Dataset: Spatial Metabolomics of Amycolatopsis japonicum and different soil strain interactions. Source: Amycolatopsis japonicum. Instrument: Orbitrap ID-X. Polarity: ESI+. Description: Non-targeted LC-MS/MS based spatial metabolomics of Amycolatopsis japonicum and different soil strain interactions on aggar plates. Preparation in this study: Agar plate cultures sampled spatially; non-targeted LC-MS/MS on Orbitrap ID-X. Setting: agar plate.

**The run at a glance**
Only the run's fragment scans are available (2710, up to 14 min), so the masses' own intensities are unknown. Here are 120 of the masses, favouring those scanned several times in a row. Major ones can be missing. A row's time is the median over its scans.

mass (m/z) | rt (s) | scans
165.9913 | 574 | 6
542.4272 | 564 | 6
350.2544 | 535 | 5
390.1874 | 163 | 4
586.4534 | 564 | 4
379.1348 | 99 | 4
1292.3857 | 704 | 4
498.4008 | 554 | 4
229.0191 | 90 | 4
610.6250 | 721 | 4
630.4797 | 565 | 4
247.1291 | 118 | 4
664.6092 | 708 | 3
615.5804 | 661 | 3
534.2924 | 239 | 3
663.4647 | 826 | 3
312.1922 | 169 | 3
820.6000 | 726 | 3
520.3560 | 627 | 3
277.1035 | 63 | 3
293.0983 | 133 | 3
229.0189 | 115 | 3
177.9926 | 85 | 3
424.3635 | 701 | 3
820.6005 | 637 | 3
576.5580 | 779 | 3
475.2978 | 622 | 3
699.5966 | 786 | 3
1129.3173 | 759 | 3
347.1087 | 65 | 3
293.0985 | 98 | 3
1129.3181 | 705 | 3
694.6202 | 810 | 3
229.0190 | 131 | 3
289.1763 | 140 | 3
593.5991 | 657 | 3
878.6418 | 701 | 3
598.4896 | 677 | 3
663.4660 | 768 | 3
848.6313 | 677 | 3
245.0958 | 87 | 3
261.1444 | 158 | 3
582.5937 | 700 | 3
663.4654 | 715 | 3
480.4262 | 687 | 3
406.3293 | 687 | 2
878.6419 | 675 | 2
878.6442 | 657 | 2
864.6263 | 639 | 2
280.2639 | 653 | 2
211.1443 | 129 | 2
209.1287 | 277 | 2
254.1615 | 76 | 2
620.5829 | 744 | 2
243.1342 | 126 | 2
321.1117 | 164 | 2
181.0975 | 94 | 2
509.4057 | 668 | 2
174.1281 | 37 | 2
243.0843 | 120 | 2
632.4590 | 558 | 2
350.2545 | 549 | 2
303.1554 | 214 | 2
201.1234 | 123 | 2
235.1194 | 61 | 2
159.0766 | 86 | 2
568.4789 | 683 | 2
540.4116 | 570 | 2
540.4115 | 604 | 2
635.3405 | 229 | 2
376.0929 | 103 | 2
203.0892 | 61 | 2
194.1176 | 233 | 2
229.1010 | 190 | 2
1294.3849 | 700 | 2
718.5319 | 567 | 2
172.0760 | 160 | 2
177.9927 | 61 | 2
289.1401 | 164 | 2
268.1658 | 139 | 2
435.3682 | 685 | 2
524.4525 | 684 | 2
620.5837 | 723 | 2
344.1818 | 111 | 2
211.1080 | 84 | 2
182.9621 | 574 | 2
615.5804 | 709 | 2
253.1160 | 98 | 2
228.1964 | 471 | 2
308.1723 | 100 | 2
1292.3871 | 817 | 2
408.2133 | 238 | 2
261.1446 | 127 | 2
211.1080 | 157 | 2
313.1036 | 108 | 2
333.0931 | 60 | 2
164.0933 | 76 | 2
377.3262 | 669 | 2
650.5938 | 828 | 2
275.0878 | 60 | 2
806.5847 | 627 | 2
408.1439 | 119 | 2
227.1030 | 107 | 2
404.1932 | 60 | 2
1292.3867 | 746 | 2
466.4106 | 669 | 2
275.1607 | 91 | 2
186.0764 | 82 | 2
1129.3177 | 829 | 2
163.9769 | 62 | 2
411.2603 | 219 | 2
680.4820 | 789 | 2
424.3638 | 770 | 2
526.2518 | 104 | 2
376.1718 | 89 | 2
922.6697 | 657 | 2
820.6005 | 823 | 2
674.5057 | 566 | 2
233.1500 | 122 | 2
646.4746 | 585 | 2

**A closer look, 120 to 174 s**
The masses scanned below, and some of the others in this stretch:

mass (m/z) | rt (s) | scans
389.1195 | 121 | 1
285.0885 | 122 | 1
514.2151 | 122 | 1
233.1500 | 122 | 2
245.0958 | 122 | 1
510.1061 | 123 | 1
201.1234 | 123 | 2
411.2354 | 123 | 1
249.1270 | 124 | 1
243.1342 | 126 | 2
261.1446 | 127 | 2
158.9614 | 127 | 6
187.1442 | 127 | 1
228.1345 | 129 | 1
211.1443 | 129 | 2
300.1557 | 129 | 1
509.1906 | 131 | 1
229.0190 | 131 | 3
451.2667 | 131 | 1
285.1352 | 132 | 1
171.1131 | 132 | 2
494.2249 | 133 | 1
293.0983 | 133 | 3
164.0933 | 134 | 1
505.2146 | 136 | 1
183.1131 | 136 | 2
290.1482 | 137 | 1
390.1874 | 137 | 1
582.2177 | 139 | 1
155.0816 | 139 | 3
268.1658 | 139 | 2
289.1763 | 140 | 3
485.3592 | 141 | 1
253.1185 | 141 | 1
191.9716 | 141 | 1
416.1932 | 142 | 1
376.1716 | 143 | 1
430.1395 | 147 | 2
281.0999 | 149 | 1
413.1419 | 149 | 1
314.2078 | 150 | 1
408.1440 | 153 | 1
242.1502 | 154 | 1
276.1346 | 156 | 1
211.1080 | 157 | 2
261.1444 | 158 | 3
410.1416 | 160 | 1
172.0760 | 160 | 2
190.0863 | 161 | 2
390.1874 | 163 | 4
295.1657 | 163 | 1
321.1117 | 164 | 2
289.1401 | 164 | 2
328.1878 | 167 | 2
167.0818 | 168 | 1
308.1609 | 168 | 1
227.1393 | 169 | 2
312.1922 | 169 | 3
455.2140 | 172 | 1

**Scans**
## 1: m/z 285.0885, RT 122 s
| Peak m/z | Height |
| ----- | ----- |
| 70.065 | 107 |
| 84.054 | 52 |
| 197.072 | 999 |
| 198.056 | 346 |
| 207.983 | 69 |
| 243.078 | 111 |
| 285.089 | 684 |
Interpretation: [M+Na]+ of C10H18N2O4S; best candidate, uncertain: 2-acetamido-4-(2-acetamidoethylsulfanyl)butanoic acid, CC(=O)NCCSCCC(NC(C)=O)C(=O)O. Another ion of the same compound would help confirm this.
Assigned peaks: 285.089 C10H18N2NaO4S+ precursor | 243.078 C8H16N2NaO3S+ (C2H2O lost) | 198.056 C7H13NNaO2S+ (C3H5NO2 lost) | 197.072 C7H14N2NaOS+ (C3H4O3 lost) | 70.065 C4H8N+

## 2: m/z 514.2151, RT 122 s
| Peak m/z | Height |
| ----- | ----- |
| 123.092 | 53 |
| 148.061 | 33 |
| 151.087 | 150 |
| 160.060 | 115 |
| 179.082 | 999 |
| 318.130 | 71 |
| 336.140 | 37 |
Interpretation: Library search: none. Tentative formulas, best first: C21H32N5O10+, score 0.21. Fragments with one fitting formula: 160.060 C6H10NO4+, 151.087 C8H11N2O+, 123.092 C7H11N2+.

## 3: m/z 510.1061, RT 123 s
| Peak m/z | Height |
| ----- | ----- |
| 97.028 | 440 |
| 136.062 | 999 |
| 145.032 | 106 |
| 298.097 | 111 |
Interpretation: Ion C16H25N5O10PS+, likely [M+H]+ of C16H24N5O10PS; structure open.
Chance of each structure for C16H24N5O10PS [M+H]+: CSCC1OC(n2cnc3c(=N)n(C4OC(COP(=O)(O)O)C(O)C4O)cnc32)C(O)C1O (in silico), p=0.11 | other, p=0.89
Assigned peaks: 298.097 C11H16N5O3S+ | 145.032 C6H9O2S+ | 136.062 C5H6N5+ | 97.028 C5H5O2+

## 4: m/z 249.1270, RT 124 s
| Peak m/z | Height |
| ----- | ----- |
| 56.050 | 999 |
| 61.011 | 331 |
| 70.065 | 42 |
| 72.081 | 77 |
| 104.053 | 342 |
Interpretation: Tentatively met-val, CSCCC(N)C(=O)NC(C(=O)O)C(C)C or a related isomer (C10H20N2O3S, [M+H]+). Likely class: Carboxylic acids and derivatives.
Assigned peaks: 104.053 C4H10NS+ | 72.081 C4H10N+ | 70.065 C4H8N+ | 61.011 C2H5S+ | 56.050 C3H6N+

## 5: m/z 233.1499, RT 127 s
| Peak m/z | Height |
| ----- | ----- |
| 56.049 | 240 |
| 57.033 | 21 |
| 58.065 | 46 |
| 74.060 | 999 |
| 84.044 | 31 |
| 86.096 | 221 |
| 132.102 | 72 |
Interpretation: Ion C10H21N2O4+, likely [M+H]+ of C10H20N2O4; structure open. Likely class: Carboxylic acids and derivatives.
Assigned peaks: 132.102 C6H14NO2+ | 86.096 C5H12N+ | 74.060 C3H8NO+ | 58.065 C3H8N+ | 56.049 C3H6N+

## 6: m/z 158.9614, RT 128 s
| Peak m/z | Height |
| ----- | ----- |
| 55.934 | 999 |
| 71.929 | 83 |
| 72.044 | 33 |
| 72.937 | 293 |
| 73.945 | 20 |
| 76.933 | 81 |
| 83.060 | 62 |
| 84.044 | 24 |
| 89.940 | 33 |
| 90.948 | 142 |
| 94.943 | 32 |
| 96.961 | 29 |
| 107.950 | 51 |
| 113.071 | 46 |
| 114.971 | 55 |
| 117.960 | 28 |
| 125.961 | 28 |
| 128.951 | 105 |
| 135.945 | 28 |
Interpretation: Reads as salt cluster ion.

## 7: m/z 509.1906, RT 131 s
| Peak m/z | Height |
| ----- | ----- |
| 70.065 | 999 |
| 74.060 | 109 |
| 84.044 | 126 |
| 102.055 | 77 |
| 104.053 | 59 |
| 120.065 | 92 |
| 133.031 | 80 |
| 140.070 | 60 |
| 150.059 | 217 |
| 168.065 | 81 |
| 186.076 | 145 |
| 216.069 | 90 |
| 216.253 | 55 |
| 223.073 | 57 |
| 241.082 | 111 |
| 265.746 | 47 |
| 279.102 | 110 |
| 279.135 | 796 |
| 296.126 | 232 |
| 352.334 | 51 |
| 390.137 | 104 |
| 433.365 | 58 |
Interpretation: Ion C19H33N4O10S+, likely [M+H]+ of C19H32N4O10S; structure open.
Assigned peaks: 296.126 C15H20O6+• | 241.082 C10H13N2O5+ | 216.069 C9H14NO3S+ | 186.076 C8H12NO4+ | 168.065 C8H10NO3+ | 150.059 C5H12NO2S+ | 140.070 C7H10NO2+ | 133.031 C5H9O2S+ | 120.065 C4H10NO3+ | 104.053 C4H10NS+ | 102.055 C4H8NO2+ | 84.044 C4H6NO+ | 74.060 C3H8NO+ | 70.065 C4H8N+

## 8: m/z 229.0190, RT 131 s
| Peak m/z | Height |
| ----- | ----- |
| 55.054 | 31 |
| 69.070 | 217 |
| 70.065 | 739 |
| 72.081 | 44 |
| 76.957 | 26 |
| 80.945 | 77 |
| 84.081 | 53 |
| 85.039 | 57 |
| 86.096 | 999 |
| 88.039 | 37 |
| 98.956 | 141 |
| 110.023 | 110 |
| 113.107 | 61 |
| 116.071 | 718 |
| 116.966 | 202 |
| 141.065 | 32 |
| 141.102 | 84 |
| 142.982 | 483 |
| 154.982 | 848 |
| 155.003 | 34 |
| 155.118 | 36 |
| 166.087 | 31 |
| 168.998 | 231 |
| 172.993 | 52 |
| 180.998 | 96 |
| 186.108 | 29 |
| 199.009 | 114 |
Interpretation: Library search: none. No formula scored well. Losses from the precursor: CH2O to 199.009, C2H4O2 to 168.998.

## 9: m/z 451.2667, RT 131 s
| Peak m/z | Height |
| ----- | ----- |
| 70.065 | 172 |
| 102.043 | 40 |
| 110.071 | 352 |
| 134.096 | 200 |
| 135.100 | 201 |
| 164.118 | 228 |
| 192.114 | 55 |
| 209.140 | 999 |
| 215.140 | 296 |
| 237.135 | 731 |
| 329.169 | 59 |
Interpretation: Best ion formula, uncertain: C21H35N6O5+.
Chance of each structure for C21H34N6O5 [M+H]+: CC=C(NC(=O)C(NC(=O)C(N)Cc1cnc[nH]1)C(C)C)C(=O)NC(C(=O)O)C(C)CC (in silico), p=0.07 | CC(C)C(NC(=O)C1CCCN1C(=O)C(NC(=O)C(N)Cc1cnc[nH]1)C(C)C)C(=O)O (in silico), p=0.03 | CC(C)C(NC(=O)C(N)Cc1cnc[nH]1)C(=O)NC(C(=O)N1CCCC1C(=O)O)C(C)C (in silico), p=0.03 | other, p=0.87
Assigned peaks: 237.135 C11H17N4O2+ | 215.140 C10H19N2O3+ | 209.140 C10H17N4O+ | 164.118 C9H14N3+ | 134.096 C9H12N+ | 110.071 C5H8N3+ | 70.065 C4H8N+

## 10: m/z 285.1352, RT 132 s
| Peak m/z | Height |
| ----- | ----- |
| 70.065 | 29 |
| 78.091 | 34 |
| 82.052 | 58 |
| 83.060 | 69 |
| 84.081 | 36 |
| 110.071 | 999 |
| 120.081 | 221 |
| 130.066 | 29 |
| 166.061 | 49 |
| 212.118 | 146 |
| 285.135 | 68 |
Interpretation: Tentatively CYCLO(-HIS-PHE), O=C1NC(Cc2cnc[nH]2)C(=O)NC1Cc1ccccc1 or a related isomer (C15H16N4O2, [M+H]+).
Assigned peaks: 285.135 C15H17N4O2+ precursor | 212.118 C13H14N3+ (C2H3NO2 lost) | 166.061 C7H8N3O2+ | 120.081 C8H10N+ | 110.071 C5H8N3+ | 83.060 C4H7N2+

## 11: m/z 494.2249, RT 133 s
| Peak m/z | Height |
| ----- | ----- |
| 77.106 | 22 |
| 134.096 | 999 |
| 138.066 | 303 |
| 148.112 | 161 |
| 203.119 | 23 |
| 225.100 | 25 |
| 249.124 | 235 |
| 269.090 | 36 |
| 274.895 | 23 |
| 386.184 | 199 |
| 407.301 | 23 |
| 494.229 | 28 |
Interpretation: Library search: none. Tentative formulas, best first: C22H32N5O8+, score 0.14. Fragments with one fitting formula: 148.112 C10H14N+, 138.066 C6H8N3O+, 134.096 C9H12N+.

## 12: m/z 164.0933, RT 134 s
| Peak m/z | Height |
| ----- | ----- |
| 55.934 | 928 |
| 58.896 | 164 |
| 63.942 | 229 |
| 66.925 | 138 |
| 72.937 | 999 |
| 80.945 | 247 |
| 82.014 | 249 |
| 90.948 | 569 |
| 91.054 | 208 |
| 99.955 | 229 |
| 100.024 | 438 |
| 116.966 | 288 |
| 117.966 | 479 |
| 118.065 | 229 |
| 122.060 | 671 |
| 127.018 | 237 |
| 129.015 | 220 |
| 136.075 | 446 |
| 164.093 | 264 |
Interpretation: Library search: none. No formula scored well. Fragments with one fitting formula: 136.075 C8H10NO+, 122.060 C7H8NO+, 118.065 C8H8N+. Commonly read as 136.075 (tyrosine immonium), though other structures fit.

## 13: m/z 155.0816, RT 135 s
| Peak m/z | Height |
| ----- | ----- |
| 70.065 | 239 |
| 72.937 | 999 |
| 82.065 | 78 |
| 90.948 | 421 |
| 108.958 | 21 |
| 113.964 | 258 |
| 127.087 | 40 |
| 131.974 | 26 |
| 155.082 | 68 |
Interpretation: Best ion formula, uncertain: C7H11N2O2+. Much of the strong signal is not assigned to this ion.

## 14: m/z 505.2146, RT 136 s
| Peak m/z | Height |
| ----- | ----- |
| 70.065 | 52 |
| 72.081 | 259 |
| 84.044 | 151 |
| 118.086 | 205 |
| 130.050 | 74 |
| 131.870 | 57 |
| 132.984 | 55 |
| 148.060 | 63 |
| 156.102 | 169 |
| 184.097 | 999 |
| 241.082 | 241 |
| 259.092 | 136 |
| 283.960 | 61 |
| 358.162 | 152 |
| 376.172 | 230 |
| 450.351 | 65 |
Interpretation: Ion C20H33N4O11+, likely [M+H]+ of C20H32N4O11; structure open. This scan alone may not settle the call.
Chance of each structure for C20H32N4O11 [M+H]+: CCCC(NC(=O)CCC(NC(=O)CCC(NC(=O)CCC(N)C(=O)O)C(=O)O)C(=O)O)C(=O)O, p=0.12 | CC(C)C(NC(=O)CCC(NC(=O)CCC(NC(=O)CCC(N)C(=O)O)C(=O)O)C(=O)O)C(=O)O (in silico), p=0.04 | other, p=0.84
Assigned peaks: 259.092 C10H15N2O6+ | 241.082 C10H13N2O5+ | 184.097 C9H14NO3+ | 156.102 C8H14NO2+ | 148.060 C5H10NO4+ | 130.050 C5H8NO3+ | 118.086 C5H12NO2+ | 84.044 C4H6NO+ | 72.081 C4H10N+ | 70.065 C4H8N+

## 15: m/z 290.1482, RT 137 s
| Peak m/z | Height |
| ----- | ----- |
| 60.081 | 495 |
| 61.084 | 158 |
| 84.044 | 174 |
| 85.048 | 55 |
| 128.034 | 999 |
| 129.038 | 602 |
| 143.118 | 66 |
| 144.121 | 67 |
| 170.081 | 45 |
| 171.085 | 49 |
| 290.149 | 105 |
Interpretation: Ion C13H21N3NaO3+, likely [M+Na]+ of C13H21N3O3; structure open. Another ion of the same compound would help confirm this.
Assigned peaks: 290.149 C13H21N3NaO3+ precursor | 170.081 C8H12NO3+ | 143.118 C7H15N2O+ | 128.034 C5H6NO3+ | 84.044 C4H6NO+ | 60.081 C3H10N+

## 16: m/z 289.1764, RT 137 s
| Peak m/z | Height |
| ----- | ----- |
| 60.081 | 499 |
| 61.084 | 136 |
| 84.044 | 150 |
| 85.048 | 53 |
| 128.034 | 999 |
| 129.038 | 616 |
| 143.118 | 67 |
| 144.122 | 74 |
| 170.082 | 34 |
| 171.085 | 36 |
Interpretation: Best ion formula, uncertain: C13H25N2O5+.
Assigned peaks: 143.118 C7H15N2O+ | 128.034 C5H6NO3+ | 84.044 C4H6NO+ | 60.081 C3H10N+

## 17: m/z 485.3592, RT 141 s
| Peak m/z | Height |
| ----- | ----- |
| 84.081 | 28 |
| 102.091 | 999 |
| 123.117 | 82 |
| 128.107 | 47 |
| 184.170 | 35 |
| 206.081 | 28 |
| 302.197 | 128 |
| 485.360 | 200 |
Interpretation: Likely CC1(C)CC(OC(=O)CCC(=O)OC2CC(C)(C)N(CCO)C(C)(C)C2)CC(C)(C)N1CCO (C26H48N2O6, [M+H]+). Likely class: Piperidines.
Chance of each structure for C26H48N2O6 [M+H]+: CC1(C)CC(OC(=O)CCC(=O)OC2CC(C)(C)N(CCO)C(C)(C)C2)CC(C)(C)N1CCO, p=0.72 | CCON1C(C)(C)CC(OC(=O)CCC(=O)OC2CC(C)(C)N(OCC)C(C)(C)C2)CC1(C)C, p=0.04 | other, p=0.24
Assigned peaks: 485.360 C26H49N2O6+ precursor | 128.107 C7H14NO+ | 123.117 C9H15+ | 102.091 C5H12NO+

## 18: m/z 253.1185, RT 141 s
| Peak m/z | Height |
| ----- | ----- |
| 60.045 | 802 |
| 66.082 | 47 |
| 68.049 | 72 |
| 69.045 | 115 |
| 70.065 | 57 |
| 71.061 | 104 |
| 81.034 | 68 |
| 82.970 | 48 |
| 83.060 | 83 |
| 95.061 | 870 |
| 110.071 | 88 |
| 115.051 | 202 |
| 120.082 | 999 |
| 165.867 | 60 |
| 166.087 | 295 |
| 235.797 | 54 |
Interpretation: Tentatively Ser-phe, NC(CO)C(=O)NC(Cc1ccccc1)C(=O)O or a related isomer (C12H16N2O4, [M+H]+). Likely class: Carboxylic acids and derivatives.
Assigned peaks: 120.082 C8H10N+ | 115.051 C4H7N2O2+ | 95.061 C5H7N2+ | 83.060 C4H7N2+ | 81.034 C5H5O+ | 71.061 C3H7N2+ | 70.065 C4H8N+ | 69.045 C3H5N2+ | 68.049 C4H6N+ | 60.045 C2H6NO+

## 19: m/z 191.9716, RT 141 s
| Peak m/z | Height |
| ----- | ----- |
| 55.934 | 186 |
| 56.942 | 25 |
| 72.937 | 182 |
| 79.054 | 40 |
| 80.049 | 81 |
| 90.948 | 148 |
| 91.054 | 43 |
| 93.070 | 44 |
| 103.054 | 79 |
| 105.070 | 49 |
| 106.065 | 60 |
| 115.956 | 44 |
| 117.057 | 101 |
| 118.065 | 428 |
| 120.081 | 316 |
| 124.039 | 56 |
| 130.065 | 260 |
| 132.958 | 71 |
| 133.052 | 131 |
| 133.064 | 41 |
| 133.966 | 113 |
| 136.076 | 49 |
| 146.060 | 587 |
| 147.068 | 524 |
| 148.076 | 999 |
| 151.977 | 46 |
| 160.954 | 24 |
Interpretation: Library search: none. No formula scored well.

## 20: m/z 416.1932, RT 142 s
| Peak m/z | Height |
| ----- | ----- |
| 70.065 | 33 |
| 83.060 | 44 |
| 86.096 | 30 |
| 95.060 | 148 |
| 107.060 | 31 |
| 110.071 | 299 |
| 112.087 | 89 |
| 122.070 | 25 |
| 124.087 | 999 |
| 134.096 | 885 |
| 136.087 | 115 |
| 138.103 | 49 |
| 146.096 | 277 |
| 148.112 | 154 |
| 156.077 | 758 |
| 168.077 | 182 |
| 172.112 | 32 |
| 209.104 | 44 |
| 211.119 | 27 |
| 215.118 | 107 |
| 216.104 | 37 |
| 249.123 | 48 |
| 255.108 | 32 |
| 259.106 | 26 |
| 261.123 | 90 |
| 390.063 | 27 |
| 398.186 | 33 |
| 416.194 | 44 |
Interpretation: Ion C20H26N5O5+, likely [M+H]+ of C20H25N5O5; structure open.
Assigned peaks: 416.194 C20H26N5O5+ precursor | 261.123 C14H17N2O3+ | 249.123 C13H17N2O3+ | 215.118 C13H15N2O+ | 209.104 C9H13N4O2+ | 168.077 C7H10N3O2+ | 156.077 C6H10N3O2+ | 148.112 C10H14N+ | 146.096 C10H12N+ | 138.103 C7H12N3+ | 136.087 C7H10N3+ | 134.096 C9H12N+ | 124.087 C6H10N3+ | 112.087 C5H10N3+ | 110.071 C5H8N3+ | 95.060 C5H7N2+ | 83.060 C4H7N2+

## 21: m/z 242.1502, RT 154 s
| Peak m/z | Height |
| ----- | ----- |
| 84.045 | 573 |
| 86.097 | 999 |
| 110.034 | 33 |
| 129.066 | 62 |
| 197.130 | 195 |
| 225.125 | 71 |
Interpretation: Tentatively CC(C)CC1NC(=O)C(CCC(N)=O)NC1=O or a related isomer (C11H19N3O3, [M+H]+). Likely class: Carboxylic acids and derivatives.
Assigned peaks: 129.066 C5H9N2O2+ | 86.097 C5H12N+ | 84.045 C4H6NO+

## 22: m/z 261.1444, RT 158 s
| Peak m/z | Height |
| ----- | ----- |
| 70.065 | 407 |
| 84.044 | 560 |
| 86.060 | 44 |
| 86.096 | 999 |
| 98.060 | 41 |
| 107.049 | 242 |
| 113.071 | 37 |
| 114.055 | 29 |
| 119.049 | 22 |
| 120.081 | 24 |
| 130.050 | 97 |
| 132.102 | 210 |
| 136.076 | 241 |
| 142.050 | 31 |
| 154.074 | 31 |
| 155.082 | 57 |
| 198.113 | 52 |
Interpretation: Level 3: C11H20N2O5 | [M+H]+ | gamma-Glutamylleucine or isomer | C(=O)(O)C(N)CCC(O)=NC(CC(C)C)C(=O)O.
Assigned peaks: 198.113 C10H16NO3+ (CH5NO2 lost) | 142.050 C6H8NO3+ | 132.102 C6H14NO2+ | 130.050 C5H8NO3+ | 86.096 C5H12N+ | 86.060 C4H8NO+ | 84.044 C4H6NO+

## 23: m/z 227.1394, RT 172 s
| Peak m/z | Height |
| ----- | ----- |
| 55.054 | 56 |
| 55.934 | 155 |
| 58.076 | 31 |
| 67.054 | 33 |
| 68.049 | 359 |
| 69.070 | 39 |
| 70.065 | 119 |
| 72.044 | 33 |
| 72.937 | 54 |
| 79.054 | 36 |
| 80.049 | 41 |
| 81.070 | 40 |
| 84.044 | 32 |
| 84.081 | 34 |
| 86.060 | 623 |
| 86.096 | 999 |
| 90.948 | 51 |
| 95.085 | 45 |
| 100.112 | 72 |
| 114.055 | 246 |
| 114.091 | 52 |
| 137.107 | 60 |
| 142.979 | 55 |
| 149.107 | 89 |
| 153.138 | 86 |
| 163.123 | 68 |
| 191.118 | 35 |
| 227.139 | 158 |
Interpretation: Tentatively cyclo(L-Leu-L-4-Hyp), CC(C)CC1NC(=O)C2CC(O)CN2C1=O or a related isomer (C11H18N2O3, [M+H]+). Likely class: Carboxylic acids and derivatives.
Chance of each structure for C11H18N2O3 [M+H]+: cyclo(L-Leu-L-4-Hyp), CC(C)CC1NC(=O)C2CC(O)CN2C1=O, p=0.41 | CC(C)CC1NC(=O)C2C(O)CCN2C1=O, p=0.26 | CCC(C)C1NC(=O)C2C(O)CCN2C1=O, p=0.05 | CCC(C)C1NC(=O)C2CCC(O)N2C1=O, p=0.04 | CC(C)CC1N=C(O)C2CCC(O)N2C1=O, p=0.03 | other, p=0.21
Assigned peaks: 227.139 C11H19N2O3+ precursor | 163.123 C10H15N2+ (CH2O2 + H2O lost) | 153.138 C9H17N2+ (C2H2O3 lost) | 149.107 C9H13N2+ (C2H6O3 lost) | 137.107 C8H13N2+ (C3H6O3 lost) | 114.091 C6H12NO+ | 114.055 C5H8NO2+ | 100.112 C6H14N+ | 95.085 C7H11+ | 86.096 C5H12N+ | 86.060 C4H8NO+ | 81.070 C6H9+ | 80.049 C5H6N+ | 70.065 C4H8N+ | 68.049 C4H6N+ | 55.054 C4H7+

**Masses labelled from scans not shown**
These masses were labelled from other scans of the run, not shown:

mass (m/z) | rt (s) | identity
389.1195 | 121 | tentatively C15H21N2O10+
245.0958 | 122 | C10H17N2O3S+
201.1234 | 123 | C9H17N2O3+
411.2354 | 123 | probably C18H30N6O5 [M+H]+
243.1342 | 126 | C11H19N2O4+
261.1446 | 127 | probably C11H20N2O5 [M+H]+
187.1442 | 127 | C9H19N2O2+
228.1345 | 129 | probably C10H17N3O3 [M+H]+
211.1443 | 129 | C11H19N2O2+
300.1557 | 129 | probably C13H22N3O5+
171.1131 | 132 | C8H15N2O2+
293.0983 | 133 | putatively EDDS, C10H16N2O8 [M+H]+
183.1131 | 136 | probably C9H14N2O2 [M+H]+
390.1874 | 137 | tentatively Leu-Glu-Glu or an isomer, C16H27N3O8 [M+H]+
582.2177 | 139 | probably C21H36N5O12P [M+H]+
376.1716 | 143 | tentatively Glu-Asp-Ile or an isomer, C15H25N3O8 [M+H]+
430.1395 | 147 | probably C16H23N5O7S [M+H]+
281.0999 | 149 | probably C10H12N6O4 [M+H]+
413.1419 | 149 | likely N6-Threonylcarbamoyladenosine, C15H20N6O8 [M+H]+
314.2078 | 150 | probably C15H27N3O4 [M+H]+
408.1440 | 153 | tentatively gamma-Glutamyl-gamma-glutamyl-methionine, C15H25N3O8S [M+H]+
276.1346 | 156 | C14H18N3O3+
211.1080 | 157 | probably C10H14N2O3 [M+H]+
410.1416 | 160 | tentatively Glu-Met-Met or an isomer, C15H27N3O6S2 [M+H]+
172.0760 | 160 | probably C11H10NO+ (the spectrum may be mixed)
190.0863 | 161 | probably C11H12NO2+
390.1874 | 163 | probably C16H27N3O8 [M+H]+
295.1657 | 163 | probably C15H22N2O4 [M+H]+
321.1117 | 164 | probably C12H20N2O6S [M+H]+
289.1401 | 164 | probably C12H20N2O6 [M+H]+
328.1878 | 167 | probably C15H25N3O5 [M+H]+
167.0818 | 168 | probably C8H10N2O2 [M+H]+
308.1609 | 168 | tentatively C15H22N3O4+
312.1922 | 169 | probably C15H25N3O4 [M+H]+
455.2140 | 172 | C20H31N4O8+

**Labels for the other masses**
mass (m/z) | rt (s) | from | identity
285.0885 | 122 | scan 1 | tentatively 2-acetamido-4-(2-acetamidoethylsulfanyl)butanoic acid, C10H18N2O4S [M+Na]+
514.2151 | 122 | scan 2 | unassigned
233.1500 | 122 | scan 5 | probably C10H20N2O4 [M+H]+
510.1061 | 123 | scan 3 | probably C16H24N5O10PS [M+H]+
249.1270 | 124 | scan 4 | tentatively met-val or an isomer, C10H20N2O3S [M+H]+
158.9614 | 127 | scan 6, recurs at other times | probably a salt cluster ion (perhaps background, or a peak's tail)
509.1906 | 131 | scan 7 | probably C19H32N4O10S [M+H]+
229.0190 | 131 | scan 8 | unassigned
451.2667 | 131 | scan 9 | tentatively C21H35N6O5+
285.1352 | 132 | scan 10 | tentatively CYCLO(-HIS-PHE) or an isomer, C15H16N4O2 [M+H]+
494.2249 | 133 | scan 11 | unassigned
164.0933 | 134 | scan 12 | unassigned
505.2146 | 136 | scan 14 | probably C20H32N4O11 [M+H]+
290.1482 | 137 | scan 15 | probably C13H21N3O3 [M+Na]+
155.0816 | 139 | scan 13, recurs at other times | tentatively C7H11N2O2+ (the spectrum may be mixed) (perhaps background, or a peak's tail)
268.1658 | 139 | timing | probably [M+H]+ of the molecule that gives 290.1482 (C13H21N3O3)
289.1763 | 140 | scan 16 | tentatively C13H25N2O5+
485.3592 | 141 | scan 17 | likely CC1(C)CC(OC(=O)CCC(=O)OC2CC(C)(C)N(CCO)C(C)(C)C2)CC(C)(C)N1CCO, C26H48N2O6 [M+H]+, usually a lab contaminant
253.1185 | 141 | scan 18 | tentatively Ser-phe or an isomer, C12H16N2O4 [M+H]+
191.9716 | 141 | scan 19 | unassigned
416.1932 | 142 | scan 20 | probably C20H25N5O5 [M+H]+
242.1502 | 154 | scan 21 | tentatively CC(C)CC1NC(=O)C(CCC(N)=O)NC1=O or an isomer, C11H19N3O3 [M+H]+
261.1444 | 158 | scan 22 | tentatively gamma-Glutamylleucine or an isomer, C11H20N2O5 [M+H]+
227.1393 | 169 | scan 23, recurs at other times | tentatively cyclo(L-Leu-L-4-Hyp) or an isomer, C11H18N2O3 [M+H]+ (perhaps background, or a peak's tail)

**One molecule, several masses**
- At 137 s, 2 masses probably come from one molecule, C13H21N3O3: 290.1482 [M+Na]+ and 268.1658 [M+H]+.